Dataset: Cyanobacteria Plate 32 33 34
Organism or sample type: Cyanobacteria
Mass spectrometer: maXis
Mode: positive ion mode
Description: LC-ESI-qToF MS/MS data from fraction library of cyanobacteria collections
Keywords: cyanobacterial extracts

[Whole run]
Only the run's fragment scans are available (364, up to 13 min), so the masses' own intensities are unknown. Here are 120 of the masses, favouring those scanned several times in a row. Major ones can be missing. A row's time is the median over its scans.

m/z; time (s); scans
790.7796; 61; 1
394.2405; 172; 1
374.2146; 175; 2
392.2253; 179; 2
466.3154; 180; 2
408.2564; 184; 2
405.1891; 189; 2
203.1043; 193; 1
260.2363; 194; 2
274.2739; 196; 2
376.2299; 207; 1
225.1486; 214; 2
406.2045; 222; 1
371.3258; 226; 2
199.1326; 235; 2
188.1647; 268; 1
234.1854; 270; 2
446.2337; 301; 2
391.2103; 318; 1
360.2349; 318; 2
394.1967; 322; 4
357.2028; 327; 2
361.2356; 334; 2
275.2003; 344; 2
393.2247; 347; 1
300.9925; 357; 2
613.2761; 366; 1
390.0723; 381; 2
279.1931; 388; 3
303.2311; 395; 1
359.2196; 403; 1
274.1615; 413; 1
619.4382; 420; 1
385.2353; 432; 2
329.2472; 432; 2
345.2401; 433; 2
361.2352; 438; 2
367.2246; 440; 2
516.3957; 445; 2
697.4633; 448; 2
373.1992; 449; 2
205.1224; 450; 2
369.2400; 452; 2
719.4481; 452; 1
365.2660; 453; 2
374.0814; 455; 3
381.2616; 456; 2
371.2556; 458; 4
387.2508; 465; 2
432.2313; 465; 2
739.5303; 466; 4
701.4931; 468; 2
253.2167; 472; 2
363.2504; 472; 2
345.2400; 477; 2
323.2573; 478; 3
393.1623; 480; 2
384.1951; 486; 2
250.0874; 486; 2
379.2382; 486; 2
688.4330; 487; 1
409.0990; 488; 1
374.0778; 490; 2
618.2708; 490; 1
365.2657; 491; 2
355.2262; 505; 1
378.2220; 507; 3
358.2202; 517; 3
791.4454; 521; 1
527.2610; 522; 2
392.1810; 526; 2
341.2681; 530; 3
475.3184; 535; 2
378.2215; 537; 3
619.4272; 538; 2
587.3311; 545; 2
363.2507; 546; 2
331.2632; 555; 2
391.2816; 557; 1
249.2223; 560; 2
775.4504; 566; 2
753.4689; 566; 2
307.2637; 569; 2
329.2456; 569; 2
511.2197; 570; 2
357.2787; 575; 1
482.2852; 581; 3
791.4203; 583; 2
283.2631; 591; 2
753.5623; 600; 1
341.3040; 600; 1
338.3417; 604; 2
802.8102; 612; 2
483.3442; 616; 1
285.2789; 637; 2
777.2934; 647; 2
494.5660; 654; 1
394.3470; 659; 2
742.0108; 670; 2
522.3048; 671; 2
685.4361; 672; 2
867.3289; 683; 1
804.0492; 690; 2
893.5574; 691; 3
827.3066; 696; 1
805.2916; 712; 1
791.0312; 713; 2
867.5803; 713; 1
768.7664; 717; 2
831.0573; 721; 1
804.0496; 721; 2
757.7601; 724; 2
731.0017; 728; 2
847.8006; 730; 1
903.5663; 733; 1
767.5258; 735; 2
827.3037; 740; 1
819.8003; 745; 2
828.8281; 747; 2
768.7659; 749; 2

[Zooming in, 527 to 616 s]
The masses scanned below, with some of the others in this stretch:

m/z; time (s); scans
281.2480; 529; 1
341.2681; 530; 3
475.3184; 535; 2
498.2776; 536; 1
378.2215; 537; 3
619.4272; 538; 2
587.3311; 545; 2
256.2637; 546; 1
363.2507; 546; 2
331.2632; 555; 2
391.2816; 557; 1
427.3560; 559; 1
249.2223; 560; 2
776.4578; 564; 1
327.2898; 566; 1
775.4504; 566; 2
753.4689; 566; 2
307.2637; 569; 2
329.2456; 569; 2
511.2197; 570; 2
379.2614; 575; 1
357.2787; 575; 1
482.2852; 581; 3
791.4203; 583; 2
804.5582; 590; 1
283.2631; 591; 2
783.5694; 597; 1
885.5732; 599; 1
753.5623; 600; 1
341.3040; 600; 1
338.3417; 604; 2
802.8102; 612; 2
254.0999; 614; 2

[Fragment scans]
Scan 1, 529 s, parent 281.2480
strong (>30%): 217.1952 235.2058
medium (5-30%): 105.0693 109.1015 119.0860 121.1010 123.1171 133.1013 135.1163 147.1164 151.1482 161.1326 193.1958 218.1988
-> The ion is C18H33O2+. Class: Fatty Acyls.

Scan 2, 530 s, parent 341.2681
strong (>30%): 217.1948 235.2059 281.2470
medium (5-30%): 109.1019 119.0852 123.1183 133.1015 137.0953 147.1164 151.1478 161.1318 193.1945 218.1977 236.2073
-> Neutral losses: C2H4O2 to 281.2470. Likely formula C20H36O4 ([M+H]+, ion C20H37O4+).
Ranked candidates for C20H36O4 [M+H]+: ethyl (Z,3R)-3-acetyloxyhexadec-7-enoate, CCCCCCCCC=CCCCC(CC(=O)OCC)OC(C)=O (0.10); not listed (0.90)

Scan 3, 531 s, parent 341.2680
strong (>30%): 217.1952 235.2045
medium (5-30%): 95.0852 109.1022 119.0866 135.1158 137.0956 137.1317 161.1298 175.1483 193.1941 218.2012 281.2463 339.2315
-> Likely formula C20H36O4 ([M+H]+, ion C20H37O4+).
Ranked candidates for C20H36O4 [M+H]+: ethyl (Z,3R)-3-acetyloxyhexadec-7-enoate, CCCCCCCCC=CCCCC(CC(=O)OCC)OC(C)=O (0.10); not listed (0.90)

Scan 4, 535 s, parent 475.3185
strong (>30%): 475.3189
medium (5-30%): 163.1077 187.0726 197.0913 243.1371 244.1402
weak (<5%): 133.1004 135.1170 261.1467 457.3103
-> Small ions: 135.1170 C10H15+, 133.1004 C10H13+.

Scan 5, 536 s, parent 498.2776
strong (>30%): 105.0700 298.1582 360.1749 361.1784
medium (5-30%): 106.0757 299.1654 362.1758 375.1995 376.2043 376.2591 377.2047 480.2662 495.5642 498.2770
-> Neutral losses: H2O to 480.2662. Small ions: 105.0700 C8H9+.

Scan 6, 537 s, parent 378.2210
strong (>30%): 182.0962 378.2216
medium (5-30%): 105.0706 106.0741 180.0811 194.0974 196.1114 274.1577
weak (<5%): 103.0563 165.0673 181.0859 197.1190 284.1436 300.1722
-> Neutral losses: C6H6 to 300.1722. [M+H]+ of C28H27N; best candidate, uncertain: 4-(1-phenylethyl)-N-[4-(1-phenylethyl)phenyl]aniline, CC(c1ccccc1)c1ccc(Nc2ccc(C(C)c3ccccc3)cc2)cc1.
Ranked candidates for C28H27N [M+H]+: 4-(1-phenylethyl)-N-[4-(1-phenylethyl)phenyl]aniline, CC(c1ccccc1)c1ccc(Nc2ccc(C(C)c3ccccc3)cc2)cc1 (0.64); not listed (0.36)

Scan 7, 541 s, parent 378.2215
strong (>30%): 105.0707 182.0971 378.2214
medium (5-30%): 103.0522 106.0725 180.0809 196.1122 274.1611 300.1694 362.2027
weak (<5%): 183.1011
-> [M+H]+ of C28H27N; best candidate, uncertain: 4-(1-phenylethyl)-N-[4-(1-phenylethyl)phenyl]aniline, CC(c1ccccc1)c1ccc(Nc2ccc(C(C)c3ccccc3)cc2)cc1.
Ranked candidates for C28H27N [M+H]+: 4-(1-phenylethyl)-N-[4-(1-phenylethyl)phenyl]aniline, CC(c1ccccc1)c1ccc(Nc2ccc(C(C)c3ccccc3)cc2)cc1 (0.64); not listed (0.36)

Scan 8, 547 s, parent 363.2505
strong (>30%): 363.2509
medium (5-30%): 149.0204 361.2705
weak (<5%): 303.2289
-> Neutral losses: C2H4O2 to 303.2289. Ion formula probably C20H36NaO4+.

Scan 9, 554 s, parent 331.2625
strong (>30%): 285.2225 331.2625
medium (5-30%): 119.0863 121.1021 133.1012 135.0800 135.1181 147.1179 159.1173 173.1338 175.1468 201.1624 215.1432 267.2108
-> The ion is C22H35O2+.

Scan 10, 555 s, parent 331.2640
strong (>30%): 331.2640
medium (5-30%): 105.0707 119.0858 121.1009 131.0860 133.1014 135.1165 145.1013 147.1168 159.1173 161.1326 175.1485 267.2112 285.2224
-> C22H34O2, [M+H]+: FA 20:5 ethyl ester or an isomer (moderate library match).

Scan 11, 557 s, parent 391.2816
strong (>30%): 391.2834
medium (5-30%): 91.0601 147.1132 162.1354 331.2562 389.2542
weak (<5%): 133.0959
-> Ion formula probably C22H40NaO4+. This scan alone may not settle the call.

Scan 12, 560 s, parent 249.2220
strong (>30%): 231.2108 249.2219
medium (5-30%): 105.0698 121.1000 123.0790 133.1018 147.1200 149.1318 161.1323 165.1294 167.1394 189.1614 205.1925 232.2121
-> Neutral losses: H2O to 231.2108. Small ions: 161.1323 C12H17+, 149.1318 C11H17+, 133.1018 C10H13+, 105.0698 C8H9+. Candidate ion formulas, none certain: C17H29O+ 0.94.

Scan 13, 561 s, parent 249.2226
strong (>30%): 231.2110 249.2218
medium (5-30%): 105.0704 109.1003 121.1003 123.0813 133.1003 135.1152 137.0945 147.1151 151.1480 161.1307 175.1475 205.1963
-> Neutral losses: H2O to 231.2110. The ion is C17H29O+.

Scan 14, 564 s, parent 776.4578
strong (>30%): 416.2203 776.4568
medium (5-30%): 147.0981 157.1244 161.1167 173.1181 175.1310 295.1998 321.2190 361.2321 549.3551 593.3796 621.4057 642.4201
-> Not annotated.

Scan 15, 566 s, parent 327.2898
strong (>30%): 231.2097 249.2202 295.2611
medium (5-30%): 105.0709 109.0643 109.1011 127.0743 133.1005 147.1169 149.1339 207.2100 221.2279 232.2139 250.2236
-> The ion is C20H39O3+.

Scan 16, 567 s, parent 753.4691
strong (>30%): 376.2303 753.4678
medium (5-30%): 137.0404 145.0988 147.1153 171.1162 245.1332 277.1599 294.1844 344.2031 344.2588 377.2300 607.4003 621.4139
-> Small ions: 171.1162 C13H15+.

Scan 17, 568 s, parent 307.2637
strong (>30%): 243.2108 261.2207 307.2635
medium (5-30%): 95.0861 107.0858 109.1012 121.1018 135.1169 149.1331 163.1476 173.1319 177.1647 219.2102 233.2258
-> Neutral losses: C2H6O to 261.2207. Tentatively the lipid FA 18:3 ethyl ester (C20H34O2, [M+H]+).

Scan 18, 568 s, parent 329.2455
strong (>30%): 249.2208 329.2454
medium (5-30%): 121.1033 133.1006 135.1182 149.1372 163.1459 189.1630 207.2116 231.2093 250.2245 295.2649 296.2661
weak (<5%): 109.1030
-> Appears at about the same time as scan 17, and together they fit one molecule, C20H34O2, as [M+H]+ there and [M+Na]+ here. The ion is then C20H34NaO2+.

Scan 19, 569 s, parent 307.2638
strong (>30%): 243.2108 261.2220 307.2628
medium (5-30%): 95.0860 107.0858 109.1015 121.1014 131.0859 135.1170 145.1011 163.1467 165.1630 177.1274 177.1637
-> Neutral losses: C2H6O to 261.2220. Tentatively the lipid FA 18:3 ethyl ester (C20H34O2, [M+H]+).

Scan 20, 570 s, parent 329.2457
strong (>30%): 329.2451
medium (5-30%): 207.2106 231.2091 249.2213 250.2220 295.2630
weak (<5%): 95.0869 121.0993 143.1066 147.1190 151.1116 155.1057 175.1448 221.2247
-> Appears at about the same time as scan 17, and the two masses fit one molecule, C20H34O2, as [M+H]+ there and [M+Na]+ here. So this ion is probably C20H34NaO2+.

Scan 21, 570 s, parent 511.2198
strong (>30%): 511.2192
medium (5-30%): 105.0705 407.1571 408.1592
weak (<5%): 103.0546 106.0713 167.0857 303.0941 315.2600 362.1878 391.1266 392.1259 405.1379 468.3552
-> Small ions: 105.0705 C8H9+, 103.0546 C8H7+.

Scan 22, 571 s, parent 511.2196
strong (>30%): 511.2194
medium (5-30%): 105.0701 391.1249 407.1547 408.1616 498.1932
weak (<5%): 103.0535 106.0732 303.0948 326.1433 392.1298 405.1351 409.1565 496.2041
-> Small ions: 105.0701 C8H9+, 103.0535 C8H7+.

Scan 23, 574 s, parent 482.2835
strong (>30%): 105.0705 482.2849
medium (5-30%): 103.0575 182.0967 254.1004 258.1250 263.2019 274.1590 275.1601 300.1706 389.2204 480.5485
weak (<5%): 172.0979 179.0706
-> Likely formula C36H35N ([M+H]+, ion C36H36N+). This scan alone may not settle the call.
Ranked candidates for C36H35N [M+H]+: N,4-bis(1-phenylethyl)-N-[4-(1-phenylethyl)phenyl]aniline, CC(c1ccccc1)c1ccc(N(c2ccc(C(C)c3ccccc3)cc2)C(C)c2ccccc2)cc1 (0.24); not listed (0.76)

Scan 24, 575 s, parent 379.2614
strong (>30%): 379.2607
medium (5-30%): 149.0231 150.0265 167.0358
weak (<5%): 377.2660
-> The ion is C24H36NaO2+. This ion alone may not settle the call.

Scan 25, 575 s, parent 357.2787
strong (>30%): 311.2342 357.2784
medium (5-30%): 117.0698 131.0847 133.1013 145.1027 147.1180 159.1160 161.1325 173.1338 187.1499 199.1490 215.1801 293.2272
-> The ion is C24H37O2+. Class: Fatty Acyls.

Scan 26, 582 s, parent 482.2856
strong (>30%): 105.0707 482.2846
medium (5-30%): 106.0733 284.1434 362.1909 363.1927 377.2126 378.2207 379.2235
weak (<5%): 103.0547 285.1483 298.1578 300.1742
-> [M+H]+ of C36H35N; a weak lead is N,4-bis(1-phenylethyl)-N-[4-(1-phenylethyl)phenyl]aniline, CC(c1ccccc1)c1ccc(N(c2ccc(C(C)c3ccccc3)cc2)C(C)c2ccccc2)cc1 or something close to it.
Ranked candidates for C36H35N [M+H]+: N,4-bis(1-phenylethyl)-N-[4-(1-phenylethyl)phenyl]aniline, CC(c1ccccc1)c1ccc(N(c2ccc(C(C)c3ccccc3)cc2)C(C)c2ccccc2)cc1 (0.34); not listed (0.66)

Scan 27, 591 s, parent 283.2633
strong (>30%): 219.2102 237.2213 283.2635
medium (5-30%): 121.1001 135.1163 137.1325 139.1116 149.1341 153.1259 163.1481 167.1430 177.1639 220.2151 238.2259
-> Neutral losses: C2H6O to 237.2213. Likely formula C18H34O2 ([M+H]+, ion C18H35O2+).

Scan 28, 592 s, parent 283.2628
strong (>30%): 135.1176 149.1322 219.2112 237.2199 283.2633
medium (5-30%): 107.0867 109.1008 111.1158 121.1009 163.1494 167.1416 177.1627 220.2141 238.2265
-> Neutral losses: C2H6O to 237.2199. Likely formula C18H34O2 ([M+H]+, ion C18H35O2+). Class: Fatty Acyls.

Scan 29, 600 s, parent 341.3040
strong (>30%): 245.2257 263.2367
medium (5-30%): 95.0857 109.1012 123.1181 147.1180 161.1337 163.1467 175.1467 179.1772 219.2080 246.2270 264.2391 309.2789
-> Likely formula C21H40O3 ([M+H]+, ion C21H41O3+).

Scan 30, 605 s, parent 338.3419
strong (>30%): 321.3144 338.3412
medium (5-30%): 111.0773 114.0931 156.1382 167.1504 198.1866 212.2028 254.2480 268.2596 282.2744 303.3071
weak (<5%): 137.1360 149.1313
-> Neutral losses: NH3 to 321.3144. Likely the lipid FA 22:1 amide (C22H43NO, [M+H]+).

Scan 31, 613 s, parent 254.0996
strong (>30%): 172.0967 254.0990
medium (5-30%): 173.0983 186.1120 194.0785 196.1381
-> Likely formula C10H17NO5 ([M+Na]+, ion C10H17NNaO5+).
Ranked candidates for C10H17NO5 [M+Na]+: 2-[acetyl(2-acetyloxyethyl)amino]ethyl acetate, CC(=O)OCCN(CCOC(C)=O)C(C)=O (0.42); (2-acetamido-3-acetyloxybutyl) acetate, CC(=O)NC(COC(C)=O)C(C)OC(C)=O (0.04); CC(=O)OCC(COC(C)=O)N(C)C(C)=O (in silico) (0.03); not listed (0.51)

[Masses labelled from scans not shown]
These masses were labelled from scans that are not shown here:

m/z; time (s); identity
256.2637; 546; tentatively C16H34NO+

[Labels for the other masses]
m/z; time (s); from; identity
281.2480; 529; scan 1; C18H33O2+
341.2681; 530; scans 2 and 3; probably C20H36O4 [M+H]+
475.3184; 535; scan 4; not assigned
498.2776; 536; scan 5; not assigned
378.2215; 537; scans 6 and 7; tentatively 4-(1-phenylethyl)-N-[4-(1-phenylethyl)phenyl]aniline, C28H27N [M+H]+, usually a lab contaminant
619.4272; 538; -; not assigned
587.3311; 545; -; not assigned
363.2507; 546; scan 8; tentatively C20H36NaO4+
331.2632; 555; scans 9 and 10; tentatively FA 20:5 ethyl ester or an isomer, C22H34O2 [M+H]+
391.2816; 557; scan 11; tentatively C22H40NaO4+
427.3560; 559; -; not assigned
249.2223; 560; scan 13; C17H29O+
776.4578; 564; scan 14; not assigned
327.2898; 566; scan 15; C20H39O3+
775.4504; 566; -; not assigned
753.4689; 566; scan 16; not assigned
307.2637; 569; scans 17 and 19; tentatively FA 18:3 ethyl ester, C20H34O2 [M+H]+
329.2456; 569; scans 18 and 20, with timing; probably [M+Na]+ of the molecule that gives 307.2637 (tentatively FA 18:3 ethyl ester)
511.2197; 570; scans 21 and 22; not assigned
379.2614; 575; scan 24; probably C24H36NaO2+
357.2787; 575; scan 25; C24H37O2+
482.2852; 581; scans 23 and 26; tentatively N,4-bis(1-phenylethyl)-N-[4-(1-phenylethyl)phenyl]aniline or an isomer, C36H35N [M+H]+, usually a lab contaminant
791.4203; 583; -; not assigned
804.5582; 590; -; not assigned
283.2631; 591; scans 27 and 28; probably C18H34O2 [M+H]+
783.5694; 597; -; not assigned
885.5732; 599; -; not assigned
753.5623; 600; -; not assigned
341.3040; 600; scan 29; probably C21H40O3 [M+H]+
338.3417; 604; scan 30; likely FA 22:1 amide, C22H43NO [M+H]+, usually a lab contaminant
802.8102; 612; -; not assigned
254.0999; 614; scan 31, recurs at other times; probably C10H17NO5 [M+Na]+ (perhaps background, or a peak's tail)

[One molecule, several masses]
- At 569 s, 2 masses probably come from one molecule, tentatively FA 18:3 ethyl ester (C20H34O2): 307.2637 [M+H]+ and 329.2456 [M+Na]+.